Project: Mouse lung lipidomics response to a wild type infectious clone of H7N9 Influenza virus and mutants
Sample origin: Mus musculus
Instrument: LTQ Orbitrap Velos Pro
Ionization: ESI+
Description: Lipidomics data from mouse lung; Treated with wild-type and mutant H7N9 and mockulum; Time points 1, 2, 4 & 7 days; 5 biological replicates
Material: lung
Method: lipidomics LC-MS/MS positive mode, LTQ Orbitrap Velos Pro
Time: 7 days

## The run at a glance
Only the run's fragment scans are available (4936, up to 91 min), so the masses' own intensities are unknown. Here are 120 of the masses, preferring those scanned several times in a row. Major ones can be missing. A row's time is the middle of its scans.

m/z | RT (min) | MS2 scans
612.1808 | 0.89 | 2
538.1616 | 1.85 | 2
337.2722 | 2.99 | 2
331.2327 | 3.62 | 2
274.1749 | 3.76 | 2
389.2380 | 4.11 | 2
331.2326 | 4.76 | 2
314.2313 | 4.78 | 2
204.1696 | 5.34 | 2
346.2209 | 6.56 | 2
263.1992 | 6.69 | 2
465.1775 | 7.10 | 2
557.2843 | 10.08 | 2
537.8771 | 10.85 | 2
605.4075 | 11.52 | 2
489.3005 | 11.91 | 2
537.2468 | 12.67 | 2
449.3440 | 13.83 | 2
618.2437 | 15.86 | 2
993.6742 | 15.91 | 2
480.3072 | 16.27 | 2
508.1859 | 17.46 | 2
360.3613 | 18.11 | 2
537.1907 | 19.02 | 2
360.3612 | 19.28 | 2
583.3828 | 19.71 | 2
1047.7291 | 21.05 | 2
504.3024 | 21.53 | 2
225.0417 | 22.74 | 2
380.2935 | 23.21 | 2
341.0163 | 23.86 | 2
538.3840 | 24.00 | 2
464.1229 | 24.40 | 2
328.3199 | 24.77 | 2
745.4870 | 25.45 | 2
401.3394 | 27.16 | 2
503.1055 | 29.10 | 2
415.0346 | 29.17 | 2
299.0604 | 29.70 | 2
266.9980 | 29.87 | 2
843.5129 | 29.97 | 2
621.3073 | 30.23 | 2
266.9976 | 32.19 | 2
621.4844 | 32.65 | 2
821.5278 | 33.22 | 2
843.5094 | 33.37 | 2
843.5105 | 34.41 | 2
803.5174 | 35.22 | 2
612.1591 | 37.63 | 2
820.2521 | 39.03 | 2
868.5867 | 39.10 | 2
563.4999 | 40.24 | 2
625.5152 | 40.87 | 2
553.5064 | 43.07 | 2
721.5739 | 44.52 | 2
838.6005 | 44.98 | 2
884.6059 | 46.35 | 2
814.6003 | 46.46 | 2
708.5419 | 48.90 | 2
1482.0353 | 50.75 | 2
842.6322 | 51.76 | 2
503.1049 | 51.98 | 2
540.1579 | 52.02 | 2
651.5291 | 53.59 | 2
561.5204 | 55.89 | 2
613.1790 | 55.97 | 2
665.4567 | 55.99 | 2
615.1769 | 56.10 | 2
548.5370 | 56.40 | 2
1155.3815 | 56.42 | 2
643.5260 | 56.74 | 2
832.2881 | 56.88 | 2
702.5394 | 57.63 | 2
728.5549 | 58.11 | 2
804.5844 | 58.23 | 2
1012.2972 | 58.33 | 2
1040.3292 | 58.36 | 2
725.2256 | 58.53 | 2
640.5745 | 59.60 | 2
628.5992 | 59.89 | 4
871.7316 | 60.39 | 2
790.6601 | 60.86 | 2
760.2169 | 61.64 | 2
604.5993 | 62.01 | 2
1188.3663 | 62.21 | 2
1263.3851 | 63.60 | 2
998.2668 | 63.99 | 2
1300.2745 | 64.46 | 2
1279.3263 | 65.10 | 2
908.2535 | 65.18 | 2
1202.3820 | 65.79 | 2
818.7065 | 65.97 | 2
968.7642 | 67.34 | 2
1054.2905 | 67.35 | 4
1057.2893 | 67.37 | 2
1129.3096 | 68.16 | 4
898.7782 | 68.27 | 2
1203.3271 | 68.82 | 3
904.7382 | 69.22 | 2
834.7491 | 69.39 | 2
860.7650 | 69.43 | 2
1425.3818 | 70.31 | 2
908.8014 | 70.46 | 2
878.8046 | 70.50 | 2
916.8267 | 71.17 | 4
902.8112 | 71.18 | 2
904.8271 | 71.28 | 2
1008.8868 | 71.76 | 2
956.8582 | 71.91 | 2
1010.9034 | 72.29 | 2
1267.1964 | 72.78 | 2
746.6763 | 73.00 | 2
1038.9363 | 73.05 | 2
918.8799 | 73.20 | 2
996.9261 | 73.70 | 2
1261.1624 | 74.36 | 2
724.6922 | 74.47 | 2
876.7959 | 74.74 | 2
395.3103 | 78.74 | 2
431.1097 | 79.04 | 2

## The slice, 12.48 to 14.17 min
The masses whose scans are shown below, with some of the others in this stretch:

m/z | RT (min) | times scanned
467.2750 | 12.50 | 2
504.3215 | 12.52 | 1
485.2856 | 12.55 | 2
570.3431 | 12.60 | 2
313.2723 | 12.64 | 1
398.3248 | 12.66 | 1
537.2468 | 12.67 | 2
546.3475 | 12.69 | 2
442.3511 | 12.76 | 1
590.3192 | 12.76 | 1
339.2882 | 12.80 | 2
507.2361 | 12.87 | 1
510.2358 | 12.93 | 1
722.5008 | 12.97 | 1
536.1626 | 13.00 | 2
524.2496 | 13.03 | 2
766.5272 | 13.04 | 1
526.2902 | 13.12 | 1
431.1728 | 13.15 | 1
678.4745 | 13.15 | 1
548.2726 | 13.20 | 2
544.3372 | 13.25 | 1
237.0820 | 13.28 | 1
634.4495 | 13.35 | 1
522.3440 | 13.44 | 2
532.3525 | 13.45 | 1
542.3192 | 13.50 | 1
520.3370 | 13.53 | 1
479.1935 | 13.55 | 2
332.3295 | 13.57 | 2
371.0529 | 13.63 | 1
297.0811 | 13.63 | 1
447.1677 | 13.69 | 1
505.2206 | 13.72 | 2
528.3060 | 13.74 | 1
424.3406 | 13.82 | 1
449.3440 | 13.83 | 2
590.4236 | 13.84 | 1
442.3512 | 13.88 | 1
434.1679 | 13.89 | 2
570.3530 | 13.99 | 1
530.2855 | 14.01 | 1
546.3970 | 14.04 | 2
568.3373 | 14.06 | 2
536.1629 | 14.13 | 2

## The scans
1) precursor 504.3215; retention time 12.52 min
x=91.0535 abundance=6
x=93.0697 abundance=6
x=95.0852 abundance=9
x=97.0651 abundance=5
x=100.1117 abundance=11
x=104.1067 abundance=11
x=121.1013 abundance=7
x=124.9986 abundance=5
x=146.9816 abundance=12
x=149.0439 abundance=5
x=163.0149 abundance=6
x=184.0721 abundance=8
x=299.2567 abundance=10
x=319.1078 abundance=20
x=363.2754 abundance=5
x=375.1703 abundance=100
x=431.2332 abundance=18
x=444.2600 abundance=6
Ion formula probably C29H47NO4P+. (p = 0.77).
Annotated peaks: 91.0535: C7H7+ | 93.0697: C7H9+ | 95.0852: C7H11+ | 97.0651: C6H9O+ | 100.1117: C6H14N+ | 104.1067: C5H14NO+ | 121.1013: C9H13+ | 124.9986: C2H6O4P+ | 163.0149: C5H8O4P+ | 184.0721: C5H15NO4P+ | 319.1078: C17H20O4P+ | 375.1703: C21H28O4P+ | 431.2332: C25H36O4P+ loss of C4H11N

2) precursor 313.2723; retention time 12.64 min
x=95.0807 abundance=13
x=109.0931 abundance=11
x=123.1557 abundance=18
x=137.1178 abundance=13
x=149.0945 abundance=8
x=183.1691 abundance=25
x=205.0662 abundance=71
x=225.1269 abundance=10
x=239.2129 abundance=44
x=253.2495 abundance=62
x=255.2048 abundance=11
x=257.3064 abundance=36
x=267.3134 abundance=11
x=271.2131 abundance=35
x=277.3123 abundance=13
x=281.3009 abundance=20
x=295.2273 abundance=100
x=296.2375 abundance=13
Ion formula probably C19H37O3+. A better scan would help confirm this. Much of the strong signal is not assigned to this ion.

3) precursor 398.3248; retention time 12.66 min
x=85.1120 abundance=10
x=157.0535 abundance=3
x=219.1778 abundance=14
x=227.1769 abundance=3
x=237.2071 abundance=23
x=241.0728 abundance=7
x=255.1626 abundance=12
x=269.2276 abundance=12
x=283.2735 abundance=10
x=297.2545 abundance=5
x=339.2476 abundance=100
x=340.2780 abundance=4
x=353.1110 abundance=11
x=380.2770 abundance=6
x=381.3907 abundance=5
Ion formula probably C23H44NO4+. Much of the strong signal is not assigned to this ion.

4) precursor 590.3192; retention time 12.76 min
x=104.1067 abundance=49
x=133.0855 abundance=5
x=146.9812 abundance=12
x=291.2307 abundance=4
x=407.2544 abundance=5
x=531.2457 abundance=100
Probably LPC 22:6, C30H50NO7P, as [M+Na]+. (p = 0.78).
Annotated peaks: 104.1067: C5H14NO+ | 146.9812: C2H5NaO4P+ | 531.2457: C27H41NaO7P+ loss of C3H9N

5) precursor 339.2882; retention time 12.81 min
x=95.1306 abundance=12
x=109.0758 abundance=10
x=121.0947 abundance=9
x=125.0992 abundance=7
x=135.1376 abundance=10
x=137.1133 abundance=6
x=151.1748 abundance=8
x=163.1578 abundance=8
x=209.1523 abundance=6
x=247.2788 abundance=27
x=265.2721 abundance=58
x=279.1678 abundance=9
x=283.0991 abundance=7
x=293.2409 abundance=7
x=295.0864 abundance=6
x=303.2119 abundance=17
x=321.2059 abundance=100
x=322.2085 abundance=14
Ion formula C21H39O3+; adduct and structure open. A better scan would help confirm this. Much of the strong signal is not assigned to this ion.

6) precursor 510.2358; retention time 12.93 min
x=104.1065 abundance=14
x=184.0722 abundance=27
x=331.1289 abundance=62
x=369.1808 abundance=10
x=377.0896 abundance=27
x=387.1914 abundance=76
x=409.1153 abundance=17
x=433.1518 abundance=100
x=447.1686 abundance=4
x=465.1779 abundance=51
Precursor loses C2H7N to 465.1779. By mass alone: 104.1065 C5H14NO+. Formula candidates: C31H32N3O4+, score 0.40.

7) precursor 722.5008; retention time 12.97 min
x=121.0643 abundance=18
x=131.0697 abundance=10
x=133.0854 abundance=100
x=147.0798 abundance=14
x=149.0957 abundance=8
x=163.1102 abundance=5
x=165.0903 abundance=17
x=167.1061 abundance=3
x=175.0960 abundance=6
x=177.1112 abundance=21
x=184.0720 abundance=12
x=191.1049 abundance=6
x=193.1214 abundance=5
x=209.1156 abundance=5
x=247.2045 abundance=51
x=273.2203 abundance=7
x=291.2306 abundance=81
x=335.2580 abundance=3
[M+NH4]+ of C37H68O12; a weak lead is CCCCCCCCCc1ccc(OCCOCCOCCOCCOCCOCCOCCOCCOCCOCCOCCO)cc1 or something close to it. (p = 0.53). Class: Phenol ethers.
Candidates for C37H68O12 [M+NH4]+, with the chance of each: CCCCCCCCCc1ccc(OCCOCCOCCOCCOCCOCCOCCOCCOCCOCCOCCO)cc1: 22% | CCCCCCC(C)(C)c1ccc(OCCOCCOCCOCCOCCOCCOCCOCCOCCOCCOCCO)cc1: 5% | CCC(C)CCC(CC)c1ccc(OCCOCCOCCOCCOCCOCCOCCOCCOCCOCCOCCO)cc1: 5% | CCCCCC(C)(CC)c1ccc(OCCOCCOCCOCCOCCOCCOCCOCCOCCOCCOCCO)cc1: 4% | not listed: 64%
Annotated peaks: 121.0643: C8H9O+ | 131.0697: C6H11O3+ | 133.0854: C6H13O3+ | 147.0798: C10H11O+ | 149.0957: C10H13O+ | 163.1102: C11H15O+ | 165.0903: C10H13O2+ | 175.0960: C8H15O4+ | 177.1112: C8H17O4+ | 193.1214: C12H17O2+ | 209.1156: C12H17O3+ | 247.2045: C17H27O+ | 273.2203: C19H29O+ | 291.2306: C19H31O2+

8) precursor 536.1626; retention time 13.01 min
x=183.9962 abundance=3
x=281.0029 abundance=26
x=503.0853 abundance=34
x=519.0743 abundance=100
Reads as siloxane background ion. A better scan would help confirm this. (p = 0.93)

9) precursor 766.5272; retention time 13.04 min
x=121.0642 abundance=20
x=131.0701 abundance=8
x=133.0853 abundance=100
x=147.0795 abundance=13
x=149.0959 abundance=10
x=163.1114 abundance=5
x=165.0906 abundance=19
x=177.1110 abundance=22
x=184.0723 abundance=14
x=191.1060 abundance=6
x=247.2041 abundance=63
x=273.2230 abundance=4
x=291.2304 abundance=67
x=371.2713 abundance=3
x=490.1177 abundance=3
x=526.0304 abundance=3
[M+NH4]+ of C39H72O13; a weak lead is CCCCCCCCCc1ccc(OCCOCCOCCOCCOCCOCCOCCOCCOCCOCCOCCOCCO)cc1 or something close to it. (p = 0.52).
Candidates for C39H72O13 [M+NH4]+, with the chance of each: CCCCCCCCCc1ccc(OCCOCCOCCOCCOCCOCCOCCOCCOCCOCCOCCOCCO)cc1: 22% | CCC(C)CCC(CC)c1ccc(OCCOCCOCCOCCOCCOCCOCCOCCOCCOCCOCCOCCO)cc1: 4% | CCCCCCC(C)(C)c1ccc(OCCOCCOCCOCCOCCOCCOCCOCCOCCOCCOCCOCCO)cc1: 3% | not listed: 71%
Annotated peaks: 121.0642: C8H9O+ | 131.0701: C6H11O3+ | 133.0853: C6H13O3+ | 147.0795: C10H11O+ | 149.0959: C10H13O+ | 163.1114: C11H15O+ | 165.0906: C10H13O2+ | 177.1110: C8H17O4+ | 191.1060: C12H15O2+ | 247.2041: C17H27O+ | 291.2304: C19H31O2+

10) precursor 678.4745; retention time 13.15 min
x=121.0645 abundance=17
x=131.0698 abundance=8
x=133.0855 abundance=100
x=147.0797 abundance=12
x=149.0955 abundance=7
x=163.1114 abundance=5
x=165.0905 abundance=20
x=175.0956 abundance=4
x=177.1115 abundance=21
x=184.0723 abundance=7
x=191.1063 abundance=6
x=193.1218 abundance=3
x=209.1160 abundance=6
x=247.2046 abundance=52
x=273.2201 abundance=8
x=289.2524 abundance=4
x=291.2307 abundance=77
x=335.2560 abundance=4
[M+NH4]+ of C35H64O11; a weak lead is CCCCCCCCCc1ccc(OCCOCCOCCOCCOCCOCCOCCOCCOCCOCCO)cc1 or something close to it. (p = 0.53). Class: Phenol ethers.
Candidates for C35H64O11 [M+NH4]+, with the chance of each: CCCCCCCCCc1ccc(OCCOCCOCCOCCOCCOCCOCCOCCOCCOCCO)cc1: 18% | CC(C)CC(C)CC(C)c1ccc(OCCOCCOCCOCCOCCOCCOCCOCCOCCOCCO)cc1: 6% | CCC(C)CCC(CC)c1ccc(OCCOCCOCCOCCOCCOCCOCCOCCOCCOCCO)cc1: 6% | CCCCCCC(C)(C)c1ccc(OCCOCCOCCOCCOCCOCCOCCOCCOCCOCCO)cc1: 4% | CC(C)CCCCCCc1ccc(OCCOCCOCCOCCOCCOCCOCCOCCOCCOCCO)cc1: 3% | not listed: 63%
Annotated peaks: 121.0645: C8H9O+ | 131.0698: C6H11O3+ | 133.0855: C6H13O3+ | 147.0797: C10H11O+ | 149.0955: C10H13O+ | 163.1114: C11H15O+ | 165.0905: C10H13O2+ | 175.0956: C8H15O4+ | 177.1115: C8H17O4+ | 191.1063: C12H15O2+ | 209.1160: C12H17O3+ | 247.2046: C17H27O+ | 273.2201: C19H29O+ | 289.2524: C20H33O+ | 291.2307: C19H31O2+ | 335.2560: C21H35O3+

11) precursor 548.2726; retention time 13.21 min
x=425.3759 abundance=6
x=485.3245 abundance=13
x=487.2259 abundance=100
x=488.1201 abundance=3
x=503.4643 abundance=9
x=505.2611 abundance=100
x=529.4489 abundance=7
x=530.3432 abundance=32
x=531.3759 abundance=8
Ion formula C27H44NNaO7P+; adduct and structure open. A better scan would help confirm this.

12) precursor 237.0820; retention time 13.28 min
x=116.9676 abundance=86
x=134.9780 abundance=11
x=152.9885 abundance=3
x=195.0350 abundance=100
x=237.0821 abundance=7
Reads as inorganic or metal-containing ion. (p = 0.93)

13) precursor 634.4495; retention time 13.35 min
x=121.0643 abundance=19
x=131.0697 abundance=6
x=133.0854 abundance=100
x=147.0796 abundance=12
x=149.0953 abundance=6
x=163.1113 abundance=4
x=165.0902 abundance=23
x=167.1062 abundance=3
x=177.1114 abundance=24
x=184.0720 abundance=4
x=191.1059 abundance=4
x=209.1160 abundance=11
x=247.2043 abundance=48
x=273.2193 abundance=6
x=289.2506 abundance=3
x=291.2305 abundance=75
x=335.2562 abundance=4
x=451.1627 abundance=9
[M+NH4]+ of C33H60O10; best candidate, uncertain: Nonoxynol-9, CCCCCCCCCc1ccc(OCCOCCOCCOCCOCCOCCOCCOCCOCCO)cc1. (p = 0.66).
Candidates for C33H60O10 [M+NH4]+, with the chance of each: Nonoxynol-9, CCCCCCCCCc1ccc(OCCOCCOCCOCCOCCOCCOCCOCCOCCO)cc1: 66% | CCC(C)CC(C)(CC)c1ccc(OCCOCCOCCOCCOCCOCCOCCOCCOCCO)cc1: 6% | CCC(C)CCC(CC)c1ccc(OCCOCCOCCOCCOCCOCCOCCOCCOCCO)cc1: 5% | CCCCCCC(C)(C)c1ccc(OCCOCCOCCOCCOCCOCCOCCOCCOCCO)cc1: 4% | not listed: 19%
Annotated peaks: 121.0643: C8H9O+ | 131.0697: C6H11O3+ | 133.0854: C6H13O3+ | 147.0796: C10H11O+ | 149.0953: C10H13O+ | 163.1113: C11H15O+ | 165.0902: C10H13O2+ | 177.1114: C8H17O4+ | 191.1059: C12H15O2+ | 209.1160: C12H17O3+ | 247.2043: C17H27O+ | 273.2193: C19H29O+ | 291.2305: C19H31O2+ | 335.2562: C21H35O3+

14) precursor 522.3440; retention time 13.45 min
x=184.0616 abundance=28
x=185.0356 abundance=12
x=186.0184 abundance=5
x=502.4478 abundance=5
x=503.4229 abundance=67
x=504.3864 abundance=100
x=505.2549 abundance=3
Ion formula probably C26H51NO7P+. The selected precursor is its M+2 isotope peak.

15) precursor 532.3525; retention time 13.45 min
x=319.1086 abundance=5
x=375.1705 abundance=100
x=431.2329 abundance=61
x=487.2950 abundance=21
Precursor loses C2H7N to 487.2950. Formula candidates: C31H51NO4P+, score 0.27.

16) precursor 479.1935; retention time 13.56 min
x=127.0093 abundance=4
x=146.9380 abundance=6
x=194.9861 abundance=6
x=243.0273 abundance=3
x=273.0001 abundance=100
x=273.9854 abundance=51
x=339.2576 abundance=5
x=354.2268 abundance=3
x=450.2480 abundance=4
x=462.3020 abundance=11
Ion formula probably C21H37O8P2+. A better scan would help confirm this. Much of the strong signal is not assigned to this ion.

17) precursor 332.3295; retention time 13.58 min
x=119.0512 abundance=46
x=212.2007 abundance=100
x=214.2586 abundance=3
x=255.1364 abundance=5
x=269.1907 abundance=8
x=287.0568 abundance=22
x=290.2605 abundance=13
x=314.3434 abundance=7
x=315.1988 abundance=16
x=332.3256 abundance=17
Ion formula C23H42N+; adduct and structure open. A better scan would help confirm this. Much of the strong signal is not assigned to this ion.

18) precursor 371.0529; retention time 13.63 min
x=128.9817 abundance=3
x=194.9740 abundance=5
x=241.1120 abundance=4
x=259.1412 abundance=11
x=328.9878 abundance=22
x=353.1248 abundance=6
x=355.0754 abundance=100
Reads as metal adduct ion. A better scan would help confirm this. (p = 0.76)

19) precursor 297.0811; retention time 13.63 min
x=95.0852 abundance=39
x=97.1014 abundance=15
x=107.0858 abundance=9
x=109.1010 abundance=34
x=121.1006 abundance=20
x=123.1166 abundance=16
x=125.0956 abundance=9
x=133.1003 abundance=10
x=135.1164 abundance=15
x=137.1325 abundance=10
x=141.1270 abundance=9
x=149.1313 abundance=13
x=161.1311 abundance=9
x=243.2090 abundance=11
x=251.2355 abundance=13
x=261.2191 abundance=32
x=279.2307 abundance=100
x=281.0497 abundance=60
By mass alone: 107.0858 C8H11+, 97.1014 C7H13+, 95.0852 C7H11+.

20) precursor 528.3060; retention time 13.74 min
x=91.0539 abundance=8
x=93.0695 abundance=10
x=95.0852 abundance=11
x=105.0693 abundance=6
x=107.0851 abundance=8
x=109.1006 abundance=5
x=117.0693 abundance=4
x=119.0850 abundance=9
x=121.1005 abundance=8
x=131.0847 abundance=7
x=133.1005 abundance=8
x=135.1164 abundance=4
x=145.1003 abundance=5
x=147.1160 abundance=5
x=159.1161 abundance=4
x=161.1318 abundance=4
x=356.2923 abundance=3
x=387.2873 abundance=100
Fragments are those of a lysophosphatidylethanolamine. Mass fits LPE 22:5, C27H46NO7P, as [M+H]+.
Annotated peaks: 91.0539: C7H7+ | 93.0695: C7H9+ | 95.0852: C7H11+ | 105.0693: C8H9+ | 107.0851: C8H11+ | 109.1006: C8H13+ | 119.0850: C9H11+ | 121.1005: C9H13+ | 131.0847: C10H11+ | 133.1005: C10H13+ | 135.1164: C10H15+ | 145.1003: C11H13+ | 147.1160: C11H15+ | 387.2873: C25H39O3+

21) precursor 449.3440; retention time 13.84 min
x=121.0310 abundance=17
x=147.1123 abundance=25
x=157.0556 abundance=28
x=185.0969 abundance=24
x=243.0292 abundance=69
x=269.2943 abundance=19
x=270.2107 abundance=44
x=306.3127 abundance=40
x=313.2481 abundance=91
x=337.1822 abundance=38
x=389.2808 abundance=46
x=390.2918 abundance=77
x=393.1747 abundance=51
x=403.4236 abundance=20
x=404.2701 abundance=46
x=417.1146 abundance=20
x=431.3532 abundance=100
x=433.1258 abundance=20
By mass alone: 147.1123 C6H15N2O2+.

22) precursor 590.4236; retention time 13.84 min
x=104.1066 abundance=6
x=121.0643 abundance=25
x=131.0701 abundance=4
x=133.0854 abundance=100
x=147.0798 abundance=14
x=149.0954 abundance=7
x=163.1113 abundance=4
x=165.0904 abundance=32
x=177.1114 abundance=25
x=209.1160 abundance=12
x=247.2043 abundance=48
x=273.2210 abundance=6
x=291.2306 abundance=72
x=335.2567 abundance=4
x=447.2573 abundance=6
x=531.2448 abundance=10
[M+NH4]+ of C31H56O9; a weak lead is CCCCCCCCCc1ccc(OCCOCCOCCOCCOCCOCCOCCOCCO)cc1 or something close to it. (p = 0.52).
Candidates for C31H56O9 [M+NH4]+, with the chance of each: CCCCCCCCCc1ccc(OCCOCCOCCOCCOCCOCCOCCOCCO)cc1: 25% | CCCCCCC(C)(C)c1ccc(OCCOCCOCCOCCOCCOCCOCCOCCO)cc1: 8% | CCCCC(CCCC)c1ccc(OCCOCCOCCOCCOCCOCCOCCOCCO)cc1: 4% | CCC(C)CCC(CC)c1ccc(OCCOCCOCCOCCOCCOCCOCCOCCO)cc1: 4% | not listed: 59%
Annotated peaks: 121.0643: C8H9O+ | 147.0798: C10H11O+ | 149.0954: C10H13O+ | 165.0904: C10H13O2+ | 209.1160: C12H17O3+ | 247.2043: C17H27O+ | 273.2210: C19H29O+ | 291.2306: C19H31O2+ | 447.2573: C22H39O9+

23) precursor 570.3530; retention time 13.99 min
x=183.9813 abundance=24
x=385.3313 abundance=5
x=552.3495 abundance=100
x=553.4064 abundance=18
Ion formula C30H53NO7P+; adduct and structure open. A better scan would help confirm this.

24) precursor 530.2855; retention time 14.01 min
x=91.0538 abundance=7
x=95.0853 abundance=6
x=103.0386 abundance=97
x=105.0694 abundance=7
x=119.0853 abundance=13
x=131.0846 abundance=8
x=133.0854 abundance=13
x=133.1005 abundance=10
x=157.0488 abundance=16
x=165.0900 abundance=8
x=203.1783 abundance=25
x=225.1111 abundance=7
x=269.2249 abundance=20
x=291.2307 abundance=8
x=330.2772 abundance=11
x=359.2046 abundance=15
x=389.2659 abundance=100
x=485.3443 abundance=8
Likely formula C26H44NO8P ([M+H]+, ion C26H45NO8P+). (p = 0.96). Class: Glycerophospholipids.
Candidates for C26H44NO8P [M+H]+, with the chance of each: CCCCCC=CCC=CCC=CCC=CCCCC(=O)OCC(COP(=O)(O)OCCN)OC=O (in silico): 7% | CCCCCC=CCC=CCC=CCC=CCCCC(=O)OC(COC=O)COP(=O)(O)OCCN (in silico): 6% | not listed: 87%
Annotated peaks: 91.0538: C7H7+ | 95.0853: C7H11+ | 103.0386: C4H7O3+ | 105.0694: C8H9+ | 119.0853: C9H11+ | 131.0846: C10H11+ | 133.0854: C6H13O3+ | 133.1005: C10H13+ | 157.0488: C7H9O4+ | 165.0900: C10H13O2+ | 203.1783: C15H23+ | 225.1111: C12H17O4+ | 269.2249: C20H29+ | 291.2307: C19H31O2+ | 330.2772: C22H36NO+ | 389.2659: C24H37O4+

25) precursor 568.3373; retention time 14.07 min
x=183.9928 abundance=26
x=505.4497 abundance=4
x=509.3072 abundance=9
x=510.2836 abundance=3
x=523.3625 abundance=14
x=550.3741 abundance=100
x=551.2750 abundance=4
Ion formula C30H51NO7P+; adduct and structure open. A better scan would help confirm this. Much of the strong signal is not assigned to this ion.

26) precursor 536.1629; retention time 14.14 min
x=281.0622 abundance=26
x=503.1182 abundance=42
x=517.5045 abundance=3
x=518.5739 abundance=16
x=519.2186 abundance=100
Reads as siloxane background ion. A better scan would help confirm this. (p = 0.93)

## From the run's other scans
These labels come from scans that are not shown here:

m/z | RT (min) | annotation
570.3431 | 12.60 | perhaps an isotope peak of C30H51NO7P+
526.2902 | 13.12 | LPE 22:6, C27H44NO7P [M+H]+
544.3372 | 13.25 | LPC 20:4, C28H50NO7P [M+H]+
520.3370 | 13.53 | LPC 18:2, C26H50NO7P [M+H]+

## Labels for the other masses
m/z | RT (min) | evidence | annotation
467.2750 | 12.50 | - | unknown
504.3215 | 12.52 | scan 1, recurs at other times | tentatively C29H47NO4P+ (perhaps background, or a peak's tail)
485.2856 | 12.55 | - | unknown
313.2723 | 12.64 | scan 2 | tentatively C19H37O3+ (the spectrum may be mixed)
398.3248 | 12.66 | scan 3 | tentatively C23H44NO4+ (the spectrum may be mixed)
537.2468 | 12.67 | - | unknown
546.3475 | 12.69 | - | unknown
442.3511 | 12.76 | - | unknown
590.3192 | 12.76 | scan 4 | likely LPC 22:6, C30H50NO7P [M+Na]+
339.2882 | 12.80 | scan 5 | probably C21H39O3+ (the spectrum may be mixed)
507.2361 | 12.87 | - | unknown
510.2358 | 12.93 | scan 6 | unknown
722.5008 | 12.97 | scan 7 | tentatively CCCCCCCCCc1ccc(OCCOCCOCCOCCOCCOCCOCCOCCOCCOCCOCCO)cc1 or an isomer, C37H68O12 [M+NH4]+, usually a lab contaminant
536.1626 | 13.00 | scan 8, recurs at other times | probably a siloxane background ion (perhaps background, or a peak's tail)
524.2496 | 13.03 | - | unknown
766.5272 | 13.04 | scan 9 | tentatively CCCCCCCCCc1ccc(OCCOCCOCCOCCOCCOCCOCCOCCOCCOCCOCCOCCO)cc1 or an isomer, C39H72O13 [M+NH4]+, usually a lab contaminant
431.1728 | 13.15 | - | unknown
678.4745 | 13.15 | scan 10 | tentatively CCCCCCCCCc1ccc(OCCOCCOCCOCCOCCOCCOCCOCCOCCOCCO)cc1 or an isomer, C35H64O11 [M+NH4]+, usually a lab contaminant
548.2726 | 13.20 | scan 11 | probably C27H44NNaO7P+
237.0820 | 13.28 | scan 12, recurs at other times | probably an inorganic or metal-containing ion (perhaps background, or a peak's tail)
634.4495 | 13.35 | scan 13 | tentatively Nonoxynol-9, C33H60O10 [M+NH4]+, usually a lab contaminant
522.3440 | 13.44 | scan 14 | perhaps an isotope peak of C26H51NO7P+
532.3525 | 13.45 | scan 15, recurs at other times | unknown (perhaps background, or a peak's tail)
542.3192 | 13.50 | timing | probably [M+Na]+ of the molecule that gives 520.3370 (LPC 18:2)
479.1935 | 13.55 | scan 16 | tentatively C21H37O8P2+ (the spectrum may be mixed)
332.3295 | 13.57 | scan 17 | probably C23H42N+ (the spectrum may be mixed)
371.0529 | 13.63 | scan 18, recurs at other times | probably a metal adduct ion (perhaps background, or a peak's tail)
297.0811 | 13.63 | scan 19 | unknown
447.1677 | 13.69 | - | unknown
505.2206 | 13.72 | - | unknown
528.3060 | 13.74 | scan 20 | LPE 22:5, C27H46NO7P [M+H]+
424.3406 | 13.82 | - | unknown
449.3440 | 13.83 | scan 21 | unknown
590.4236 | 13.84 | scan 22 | tentatively CCCCCCCCCc1ccc(OCCOCCOCCOCCOCCOCCOCCOCCO)cc1 or an isomer, C31H56O9 [M+NH4]+, usually a lab contaminant
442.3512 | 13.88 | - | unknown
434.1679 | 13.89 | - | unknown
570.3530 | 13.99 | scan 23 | probably C30H53NO7P+
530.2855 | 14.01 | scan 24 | probably C26H44NO8P [M+H]+
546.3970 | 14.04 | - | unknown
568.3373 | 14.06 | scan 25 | probably C30H51NO7P+ (the spectrum may be mixed)
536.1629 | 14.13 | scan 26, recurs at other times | probably a siloxane background ion (perhaps background, or a peak's tail)

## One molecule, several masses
- At 13.53 min, 2 masses probably come from one molecule, LPC 18:2 (C26H50NO7P): 520.3370 [M+H]+ and 542.3192 [M+Na]+.